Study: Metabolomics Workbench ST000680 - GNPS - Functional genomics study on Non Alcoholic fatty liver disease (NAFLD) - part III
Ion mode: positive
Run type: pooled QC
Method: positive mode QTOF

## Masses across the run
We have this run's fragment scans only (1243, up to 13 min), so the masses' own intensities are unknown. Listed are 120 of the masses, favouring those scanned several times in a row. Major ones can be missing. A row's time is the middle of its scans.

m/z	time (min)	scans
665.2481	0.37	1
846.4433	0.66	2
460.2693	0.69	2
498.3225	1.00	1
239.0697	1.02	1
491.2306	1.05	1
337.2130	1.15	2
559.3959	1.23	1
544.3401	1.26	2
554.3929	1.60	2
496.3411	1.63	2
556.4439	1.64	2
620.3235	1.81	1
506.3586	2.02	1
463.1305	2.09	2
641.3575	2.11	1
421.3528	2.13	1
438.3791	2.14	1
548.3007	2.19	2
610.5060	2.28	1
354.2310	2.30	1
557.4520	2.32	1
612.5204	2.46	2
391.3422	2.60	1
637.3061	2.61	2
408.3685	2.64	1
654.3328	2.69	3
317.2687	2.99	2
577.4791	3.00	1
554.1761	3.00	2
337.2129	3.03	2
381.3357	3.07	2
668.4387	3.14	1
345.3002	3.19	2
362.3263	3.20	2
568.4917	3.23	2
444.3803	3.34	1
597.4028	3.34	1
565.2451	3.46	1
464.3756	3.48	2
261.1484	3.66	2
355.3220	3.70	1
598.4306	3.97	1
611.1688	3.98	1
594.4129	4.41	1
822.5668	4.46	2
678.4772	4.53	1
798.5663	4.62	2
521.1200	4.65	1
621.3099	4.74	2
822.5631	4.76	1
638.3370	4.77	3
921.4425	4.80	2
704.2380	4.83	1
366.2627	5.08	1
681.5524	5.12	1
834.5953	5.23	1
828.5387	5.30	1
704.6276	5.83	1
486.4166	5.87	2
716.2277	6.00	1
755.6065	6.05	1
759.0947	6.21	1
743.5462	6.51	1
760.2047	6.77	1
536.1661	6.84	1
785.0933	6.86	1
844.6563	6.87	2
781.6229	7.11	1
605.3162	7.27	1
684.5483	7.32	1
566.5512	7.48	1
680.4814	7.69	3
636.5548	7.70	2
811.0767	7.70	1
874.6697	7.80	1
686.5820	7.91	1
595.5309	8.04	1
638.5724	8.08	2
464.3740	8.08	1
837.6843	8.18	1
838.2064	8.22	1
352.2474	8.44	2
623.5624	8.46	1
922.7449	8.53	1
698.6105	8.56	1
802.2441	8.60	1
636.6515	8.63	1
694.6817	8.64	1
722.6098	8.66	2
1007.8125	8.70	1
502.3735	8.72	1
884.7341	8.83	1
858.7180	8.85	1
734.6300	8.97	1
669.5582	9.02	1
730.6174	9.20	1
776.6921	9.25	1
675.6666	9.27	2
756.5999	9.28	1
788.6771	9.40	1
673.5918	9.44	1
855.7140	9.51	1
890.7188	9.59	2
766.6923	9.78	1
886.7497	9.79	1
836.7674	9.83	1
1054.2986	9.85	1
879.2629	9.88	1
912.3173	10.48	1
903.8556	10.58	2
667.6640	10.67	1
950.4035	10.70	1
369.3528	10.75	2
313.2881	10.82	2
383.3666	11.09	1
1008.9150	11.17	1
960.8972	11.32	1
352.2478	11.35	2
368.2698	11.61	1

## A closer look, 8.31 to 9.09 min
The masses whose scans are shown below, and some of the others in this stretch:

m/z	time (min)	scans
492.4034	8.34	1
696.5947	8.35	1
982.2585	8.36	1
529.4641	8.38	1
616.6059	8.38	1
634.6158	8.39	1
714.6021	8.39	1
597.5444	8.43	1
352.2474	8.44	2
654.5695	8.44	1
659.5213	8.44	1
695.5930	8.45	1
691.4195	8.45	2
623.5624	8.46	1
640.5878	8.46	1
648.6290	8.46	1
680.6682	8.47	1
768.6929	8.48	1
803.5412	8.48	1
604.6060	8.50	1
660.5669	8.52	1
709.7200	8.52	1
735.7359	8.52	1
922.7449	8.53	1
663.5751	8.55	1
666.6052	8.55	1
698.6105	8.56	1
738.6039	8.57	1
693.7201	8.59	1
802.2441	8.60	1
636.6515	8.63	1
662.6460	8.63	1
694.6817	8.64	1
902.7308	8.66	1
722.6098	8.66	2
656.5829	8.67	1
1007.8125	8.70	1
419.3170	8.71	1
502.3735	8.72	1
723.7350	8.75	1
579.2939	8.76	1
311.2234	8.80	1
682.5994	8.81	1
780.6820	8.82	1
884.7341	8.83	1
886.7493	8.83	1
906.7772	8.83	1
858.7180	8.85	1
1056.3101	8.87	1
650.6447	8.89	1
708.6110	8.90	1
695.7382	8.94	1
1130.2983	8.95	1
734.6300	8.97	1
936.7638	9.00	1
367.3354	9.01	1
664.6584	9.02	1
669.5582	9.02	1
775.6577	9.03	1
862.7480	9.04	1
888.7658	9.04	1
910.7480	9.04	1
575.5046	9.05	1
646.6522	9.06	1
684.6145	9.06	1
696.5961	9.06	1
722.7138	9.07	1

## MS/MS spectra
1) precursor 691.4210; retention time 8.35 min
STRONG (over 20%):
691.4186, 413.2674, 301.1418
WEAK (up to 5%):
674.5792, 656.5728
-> C40H60NaO8+; most likely C40H60O8 as [M+Na]+. No structure assigned. (p = 0.75)

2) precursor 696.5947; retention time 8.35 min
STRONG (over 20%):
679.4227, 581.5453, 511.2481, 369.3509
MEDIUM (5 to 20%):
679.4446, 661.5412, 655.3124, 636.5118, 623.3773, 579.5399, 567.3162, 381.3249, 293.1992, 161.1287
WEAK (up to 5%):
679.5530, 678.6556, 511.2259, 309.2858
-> Ion formula probably C45H78NO4+. The call may need more than this one scan.

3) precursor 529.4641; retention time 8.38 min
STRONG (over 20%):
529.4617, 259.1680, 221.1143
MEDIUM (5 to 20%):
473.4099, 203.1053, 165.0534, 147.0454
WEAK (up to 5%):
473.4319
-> [M+H]+ of C35H60O3; a weak lead is CCCCCCCCCCCCCCCCCCOC(=O)C=Cc1cc(C(C)(C)C)c(O)c(C(C)(C)C)c1 or something close to it. (p = 0.65).
Assigned peaks: m/z 529.4617 precursor | m/z 473.4319 C32H57O2+ (loss of C3H4O) | m/z 259.1680 C17H23O2+ | m/z 203.1053 C13H15O2+ | m/z 165.0534 C9H9O3+

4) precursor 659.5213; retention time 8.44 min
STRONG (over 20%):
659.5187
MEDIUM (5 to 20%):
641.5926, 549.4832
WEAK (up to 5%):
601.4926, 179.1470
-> Ion formula probably C39H72NaO6+. Another ion of the same compound would help confirm this.

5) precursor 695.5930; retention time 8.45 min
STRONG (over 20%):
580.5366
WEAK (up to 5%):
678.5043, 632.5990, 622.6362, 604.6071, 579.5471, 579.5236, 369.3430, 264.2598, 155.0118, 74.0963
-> Ion formula probably C41H79N2O6+. Another ion of the same compound would help confirm this.

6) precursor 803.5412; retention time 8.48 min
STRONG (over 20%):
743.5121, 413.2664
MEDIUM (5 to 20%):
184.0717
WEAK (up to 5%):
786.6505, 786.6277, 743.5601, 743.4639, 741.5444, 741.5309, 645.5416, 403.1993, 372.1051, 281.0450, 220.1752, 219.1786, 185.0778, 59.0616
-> Ion formula probably C48H76NaO8+. (p = 0.81)

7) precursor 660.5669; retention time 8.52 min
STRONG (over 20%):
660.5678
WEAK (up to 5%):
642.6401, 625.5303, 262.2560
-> Ion formula probably C40H79KNO3+. Another ion of the same compound would help confirm this.

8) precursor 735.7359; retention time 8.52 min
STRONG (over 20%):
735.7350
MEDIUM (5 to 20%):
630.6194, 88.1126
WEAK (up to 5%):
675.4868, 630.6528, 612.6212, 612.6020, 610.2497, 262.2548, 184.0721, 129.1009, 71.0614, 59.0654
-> Fragments with one fitting formula: 88.1126 C5H14N+. Formula candidates: C47H95N2O3+ 0.11. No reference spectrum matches.

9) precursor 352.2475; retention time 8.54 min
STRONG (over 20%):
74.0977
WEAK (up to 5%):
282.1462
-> Ion formula C20H34NO4+; adduct and structure open. A better scan would help confirm this.

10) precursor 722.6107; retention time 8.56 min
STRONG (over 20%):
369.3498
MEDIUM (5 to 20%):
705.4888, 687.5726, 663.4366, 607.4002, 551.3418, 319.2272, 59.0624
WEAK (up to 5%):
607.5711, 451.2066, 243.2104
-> Likely the lipid CE 20:4;O2 (C47H76O4, [M+NH4]+). (p = 0.88).
Assigned peaks: m/z 687.5726 C47H75O3+ (loss of H2O + NH3) | m/z 369.3498 C27H45+ | m/z 319.2272 C20H31O3+ | m/z 243.2104 C18H27+

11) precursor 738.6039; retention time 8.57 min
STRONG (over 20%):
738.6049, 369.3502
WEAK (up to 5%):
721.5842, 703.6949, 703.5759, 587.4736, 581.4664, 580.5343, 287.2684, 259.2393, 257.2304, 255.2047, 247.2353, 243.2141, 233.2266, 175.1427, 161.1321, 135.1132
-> Ion formula probably C47H80NO5+. A better scan would help confirm this. (p = 0.75).
Assigned peaks: m/z 738.6049 precursor | m/z 369.3502 C27H45+

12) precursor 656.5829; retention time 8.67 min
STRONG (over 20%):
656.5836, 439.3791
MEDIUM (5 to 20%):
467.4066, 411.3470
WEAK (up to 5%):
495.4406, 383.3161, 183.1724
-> Lipid: TG 36:0 (C39H74O6, [M+NH4]+).
Assigned peaks: m/z 656.5836 precursor | m/z 467.4066 C29H55O4+ | m/z 439.3791 C27H51O4+ | m/z 411.3470 C25H47O4+

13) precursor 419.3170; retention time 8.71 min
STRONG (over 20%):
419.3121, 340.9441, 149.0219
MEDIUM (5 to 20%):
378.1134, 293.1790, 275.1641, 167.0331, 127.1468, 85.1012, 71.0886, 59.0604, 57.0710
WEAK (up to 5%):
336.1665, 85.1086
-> Ion formula probably C26H43O4+. Another ion of the same compound would help confirm this.

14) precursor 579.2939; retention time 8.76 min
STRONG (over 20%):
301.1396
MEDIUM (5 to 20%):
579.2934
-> Ion formula probably C32H44NaO8+. A better scan would help confirm this. (p = 0.83).
Assigned peaks: m/z 579.2934 precursor | m/z 301.1396 C16H22NaO4+

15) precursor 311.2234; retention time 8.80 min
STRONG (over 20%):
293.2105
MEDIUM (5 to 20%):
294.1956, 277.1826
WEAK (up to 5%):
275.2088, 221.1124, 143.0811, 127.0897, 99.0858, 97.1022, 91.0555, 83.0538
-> A weak lead: FA 18:3;O2, C18H30O4, [M+H]+. (p = 0.66).
Assigned peaks: m/z 293.2105 C18H29O3+ (loss of H2O)

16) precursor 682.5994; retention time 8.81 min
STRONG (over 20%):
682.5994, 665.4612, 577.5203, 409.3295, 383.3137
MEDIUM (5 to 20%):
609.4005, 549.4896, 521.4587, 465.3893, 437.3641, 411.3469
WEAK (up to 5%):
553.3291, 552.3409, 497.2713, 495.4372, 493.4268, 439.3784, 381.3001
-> Ion formula C41H80NO6+; adduct and structure open. (p = 1.00). Class: Glycerolipids.
Assigned peaks: m/z 682.5994 precursor | m/z 577.5203 C37H69O4+ | m/z 521.4587 C33H61O4+ | m/z 495.4372 C31H59O4+ | m/z 493.4268 C31H57O4+ | m/z 439.3784 C27H51O4+ | m/z 437.3641 C27H49O4+ | m/z 411.3469 C25H47O4+ | m/z 409.3295 C25H45O4+ | m/z 383.3137 C23H43O4+ | m/z 381.3001 C23H41O4+

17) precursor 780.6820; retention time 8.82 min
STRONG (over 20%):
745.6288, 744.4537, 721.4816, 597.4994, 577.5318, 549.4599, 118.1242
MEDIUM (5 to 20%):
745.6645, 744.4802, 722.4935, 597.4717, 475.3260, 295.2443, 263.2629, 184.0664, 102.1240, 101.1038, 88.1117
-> Fragments with one fitting formula: 88.1117 C5H14N+. No confident formula. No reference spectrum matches.

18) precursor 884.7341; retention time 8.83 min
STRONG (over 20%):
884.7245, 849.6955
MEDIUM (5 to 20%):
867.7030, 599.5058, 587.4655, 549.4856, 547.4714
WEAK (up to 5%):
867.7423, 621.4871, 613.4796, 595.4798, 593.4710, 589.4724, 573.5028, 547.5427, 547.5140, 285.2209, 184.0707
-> Losses from the precursor: NH3 to 867.7030, H2O + NH3 to 849.6955. No confident formula. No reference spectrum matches.

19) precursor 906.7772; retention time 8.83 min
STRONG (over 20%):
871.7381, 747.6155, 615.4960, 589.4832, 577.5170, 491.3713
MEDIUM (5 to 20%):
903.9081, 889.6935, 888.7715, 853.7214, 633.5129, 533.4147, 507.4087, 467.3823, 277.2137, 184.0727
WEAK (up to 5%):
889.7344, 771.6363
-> Ion formula probably C55H104NO8+.
Assigned peaks: m/z 871.7381 C55H99O7+ (loss of H2O + NH3) | m/z 747.6155 C46H83O7+ | m/z 589.4832 C37H65O5+ | m/z 577.5170 C37H69O4+ | m/z 491.3713 C30H51O5+

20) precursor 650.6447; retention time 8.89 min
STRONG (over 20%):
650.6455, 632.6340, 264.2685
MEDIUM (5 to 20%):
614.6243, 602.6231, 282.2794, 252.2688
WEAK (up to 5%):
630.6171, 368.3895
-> Cer 18:1;O2/24:0, C42H83NO3, [M+H]+; ceramide by its class-specific fragments.
Assigned peaks: m/z 650.6455 precursor | m/z 632.6340 C42H82NO2+ (loss of H2O) | m/z 614.6243 C42H80NO+ (loss of 2 H2O) | m/z 602.6231 C41H80NO+ (loss of CH4O2) | m/z 282.2794 C18H36NO+ | m/z 264.2685 C18H34N+ | m/z 252.2688 C17H34N+

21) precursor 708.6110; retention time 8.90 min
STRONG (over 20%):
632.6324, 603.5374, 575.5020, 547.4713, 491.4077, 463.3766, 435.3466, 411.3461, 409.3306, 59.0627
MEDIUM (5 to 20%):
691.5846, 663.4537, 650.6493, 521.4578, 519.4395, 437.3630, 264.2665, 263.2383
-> Ion formula C43H82NO6+; adduct and structure open. (p = 1.00). Class: Glycerolipids.
Assigned peaks: m/z 691.5846 C43H79O6+ (loss of NH3) | m/z 575.5020 C37H67O4+ | m/z 547.4713 C35H63O4+ | m/z 521.4578 C33H61O4+ | m/z 519.4395 C33H59O4+ | m/z 491.4077 C31H55O4+ | m/z 463.3766 C29H51O4+ | m/z 437.3630 C27H49O4+ | m/z 435.3466 C27H47O4+ | m/z 411.3461 C25H47O4+ | m/z 409.3306 C25H45O4+

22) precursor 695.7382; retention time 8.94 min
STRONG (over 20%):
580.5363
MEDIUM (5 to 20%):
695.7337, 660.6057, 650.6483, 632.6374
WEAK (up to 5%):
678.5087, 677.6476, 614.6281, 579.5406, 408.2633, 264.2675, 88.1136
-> Reads as inorganic or metal-containing ion. (p = 0.80)

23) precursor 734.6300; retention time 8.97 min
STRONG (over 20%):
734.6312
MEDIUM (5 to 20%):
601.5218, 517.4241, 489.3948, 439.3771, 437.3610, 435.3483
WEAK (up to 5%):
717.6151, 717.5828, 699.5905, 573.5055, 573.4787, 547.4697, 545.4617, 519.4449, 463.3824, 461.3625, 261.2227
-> Ion formula C45H84NO6+; adduct and structure open. (p = 1.00). Class: Glycerolipids.
Assigned peaks: m/z 734.6312 precursor | m/z 699.5905 C45H79O5+ (loss of H2O + NH3) | m/z 573.5055 C34H69O6+ | m/z 547.4697 C35H63O4+ | m/z 517.4241 C33H57O4+ | m/z 489.3948 C31H53O4+ | m/z 461.3625 C29H49O4+ | m/z 439.3771 C27H51O4+ | m/z 437.3610 C27H49O4+ | m/z 435.3483 C27H47O4+

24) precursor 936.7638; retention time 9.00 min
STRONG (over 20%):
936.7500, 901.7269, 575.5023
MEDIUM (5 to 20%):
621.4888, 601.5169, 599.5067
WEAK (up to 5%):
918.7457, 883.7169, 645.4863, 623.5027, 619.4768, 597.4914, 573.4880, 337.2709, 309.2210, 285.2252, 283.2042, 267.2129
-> Ion formula probably C59H102NO7+. (p = 0.79).
Assigned peaks: m/z 901.7269 C59H97O6+ (loss of H2O + NH3) | m/z 621.4888 C41H65O4+ | m/z 601.5169 C39H69O4+ | m/z 599.5067 C42H65NO+• | m/z 575.5023 C37H67O4+

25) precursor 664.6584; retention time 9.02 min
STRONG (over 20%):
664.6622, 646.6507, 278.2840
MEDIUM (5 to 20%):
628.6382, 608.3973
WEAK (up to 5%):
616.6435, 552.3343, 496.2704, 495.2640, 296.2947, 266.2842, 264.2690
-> C43H86NO3+; most likely C43H85NO3 as [M+H]+. No structure assigned. (p = 0.99). Class: Sphingolipids.
Assigned peaks: m/z 664.6622 precursor | m/z 646.6507 C43H84NO2+ (loss of H2O) | m/z 628.6382 C43H82NO+ (loss of 2 H2O) | m/z 296.2947 C19H38NO+ | m/z 278.2840 C19H36N+ | m/z 264.2690 C18H34N+

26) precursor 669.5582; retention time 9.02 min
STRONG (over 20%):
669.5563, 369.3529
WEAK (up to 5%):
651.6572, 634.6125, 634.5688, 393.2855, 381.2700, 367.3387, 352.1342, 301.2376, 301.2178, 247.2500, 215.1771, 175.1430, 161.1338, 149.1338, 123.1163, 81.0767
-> A weak lead: CE 18:3, C45H74O2, [M+Na]+. Another ion of the same compound would help confirm this. (p = 0.53).
Assigned peaks: m/z 669.5563 precursor | m/z 369.3529 C27H45+

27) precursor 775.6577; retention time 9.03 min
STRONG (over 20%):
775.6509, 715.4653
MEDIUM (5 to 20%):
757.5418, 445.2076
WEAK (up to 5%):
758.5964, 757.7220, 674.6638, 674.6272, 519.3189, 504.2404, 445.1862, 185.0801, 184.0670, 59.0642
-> Ion formula C47H87N2O6+; adduct and structure open. Another ion of the same compound would help confirm this.

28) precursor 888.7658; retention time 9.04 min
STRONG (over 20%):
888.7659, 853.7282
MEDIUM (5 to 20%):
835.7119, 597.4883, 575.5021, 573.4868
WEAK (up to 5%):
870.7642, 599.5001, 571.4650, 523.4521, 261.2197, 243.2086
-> C55H102NO7+; most likely C55H98O7 as [M+NH4]+. No structure assigned. (p = 0.99). Class: Glycerolipids.
Assigned peaks: m/z 888.7659 precursor | m/z 853.7282 C55H97O6+ (loss of H2O + NH3) | m/z 835.7119 C55H95O5+ (loss of 2 H2O + NH3) | m/z 575.5021 C37H67O4+ | m/z 573.4868 C37H65O4+

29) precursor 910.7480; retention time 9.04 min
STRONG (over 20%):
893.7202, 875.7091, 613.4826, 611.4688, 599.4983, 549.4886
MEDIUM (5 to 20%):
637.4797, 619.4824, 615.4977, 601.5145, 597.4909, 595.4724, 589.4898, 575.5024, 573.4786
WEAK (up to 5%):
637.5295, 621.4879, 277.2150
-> Ion formula C55H101NNaO7+; adduct and structure open. Another ion of the same compound would help confirm this. (p = 0.97).
Assigned peaks: m/z 893.7202 C55H98NaO7+ (loss of NH3) | m/z 637.4797 C39H66NaO5+ | m/z 621.4879 C39H66NaO4+ | m/z 599.4983 C37H68NaO4+ | m/z 595.4724 C37H64NaO4+ | m/z 549.4886 C35H65O4+

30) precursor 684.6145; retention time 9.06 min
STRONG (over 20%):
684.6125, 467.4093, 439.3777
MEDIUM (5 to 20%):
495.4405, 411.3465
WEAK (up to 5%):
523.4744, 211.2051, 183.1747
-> Level 3: TG 38:0 | C41H78O6 | [M+NH4]+.
Assigned peaks: m/z 684.6125 precursor | m/z 495.4405 C31H59O4+ | m/z 467.4093 C29H55O4+ | m/z 439.3777 C27H51O4+ | m/z 411.3465 C25H47O4+

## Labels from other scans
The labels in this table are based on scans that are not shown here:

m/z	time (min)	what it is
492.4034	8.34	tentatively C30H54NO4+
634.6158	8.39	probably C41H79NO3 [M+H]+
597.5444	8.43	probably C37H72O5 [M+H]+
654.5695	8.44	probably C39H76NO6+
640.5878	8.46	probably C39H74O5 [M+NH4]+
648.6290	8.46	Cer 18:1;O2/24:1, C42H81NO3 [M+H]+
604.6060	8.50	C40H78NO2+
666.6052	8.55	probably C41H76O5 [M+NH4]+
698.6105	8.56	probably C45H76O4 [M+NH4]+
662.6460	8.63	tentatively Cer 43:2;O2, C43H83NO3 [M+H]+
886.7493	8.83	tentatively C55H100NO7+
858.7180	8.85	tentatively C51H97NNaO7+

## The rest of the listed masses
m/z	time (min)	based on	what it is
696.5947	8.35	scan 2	tentatively C45H78NO4+
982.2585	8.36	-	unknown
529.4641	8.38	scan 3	tentatively CCCCCCCCCCCCCCCCCCOC(=O)C=Cc1cc(C(C)(C)C)c(O)c(C(C)(C)C)c1 or an isomer, C35H60O3 [M+H]+, usually a lab contaminant
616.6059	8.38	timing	probably [M+H-H2O]+ of the molecule that gives 634.6158 (C41H79NO3)
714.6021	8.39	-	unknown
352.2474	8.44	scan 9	probably C20H34NO4+
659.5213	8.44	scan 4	tentatively C39H72NaO6+
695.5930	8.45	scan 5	tentatively C41H79N2O6+
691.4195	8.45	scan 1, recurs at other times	probably C40H60O8 [M+Na]+ (perhaps background, or a peak's tail)
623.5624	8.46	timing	probably [M+H]+ of the molecule that gives 640.5878 (C39H74O5)
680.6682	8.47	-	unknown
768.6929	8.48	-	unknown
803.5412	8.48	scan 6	tentatively C48H76NaO8+
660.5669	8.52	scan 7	tentatively C40H79KNO3+
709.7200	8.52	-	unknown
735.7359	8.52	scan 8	unknown
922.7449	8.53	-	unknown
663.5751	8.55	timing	probably [M+H-H2O]+ of the molecule that gives 698.6105 (C45H76O4)
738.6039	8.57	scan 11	tentatively C47H80NO5+
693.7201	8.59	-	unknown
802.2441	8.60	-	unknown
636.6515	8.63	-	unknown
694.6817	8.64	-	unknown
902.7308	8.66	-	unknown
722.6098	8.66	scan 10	likely CE 20:4;O2, C47H76O4 [M+NH4]+
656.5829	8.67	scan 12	TG 36:0, C39H74O6 [M+NH4]+
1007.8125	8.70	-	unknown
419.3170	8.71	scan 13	tentatively C26H43O4+
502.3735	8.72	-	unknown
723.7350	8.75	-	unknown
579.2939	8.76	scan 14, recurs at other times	tentatively C32H44NaO8+ (perhaps background, or a peak's tail)
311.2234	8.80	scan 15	tentatively FA 18:3;O2, C18H30O4 [M+H]+
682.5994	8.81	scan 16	C41H80NO6+
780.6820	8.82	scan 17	unknown
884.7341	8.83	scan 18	unknown
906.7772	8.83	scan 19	tentatively C55H104NO8+
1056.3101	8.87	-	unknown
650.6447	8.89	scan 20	Cer 18:1;O2/24:0, C42H83NO3 [M+H]+
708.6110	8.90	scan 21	C43H82NO6+
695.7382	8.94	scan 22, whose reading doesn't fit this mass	unknown
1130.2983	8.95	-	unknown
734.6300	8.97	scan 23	C45H84NO6+
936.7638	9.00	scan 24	tentatively C59H102NO7+
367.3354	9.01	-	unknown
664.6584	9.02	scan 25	probably C43H85NO3 [M+H]+
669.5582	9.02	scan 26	tentatively CE 18:3, C45H74O2 [M+Na]+
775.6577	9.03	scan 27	probably C47H87N2O6+
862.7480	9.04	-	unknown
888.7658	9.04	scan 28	probably C55H98O7 [M+NH4]+
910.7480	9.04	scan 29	probably C55H101NNaO7+
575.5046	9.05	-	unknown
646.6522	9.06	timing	probably [M+H-H2O]+ of the molecule that gives 664.6584 (C43H85NO3)
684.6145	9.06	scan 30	TG 38:0, C41H78O6 [M+NH4]+
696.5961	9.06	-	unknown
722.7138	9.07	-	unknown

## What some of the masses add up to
- At 8.39 min, 2 masses probably come from one molecule, C41H79NO3: 634.6158 [M+H]+ and 616.6059 [M+H-H2O]+.
- At 8.46 min, 2 masses probably come from one molecule, C39H74O5: 640.5878 [M+NH4]+ and 623.5624 [M+H]+.
- At 8.56 min, 2 masses probably come from one molecule, C45H76O4: 698.6105 [M+NH4]+ and 663.5751 [M+H-H2O]+.
- At 9.02 min, 2 masses probably come from one molecule, C43H85NO3: 664.6584 [M+H]+ and 646.6522 [M+H-H2O]+.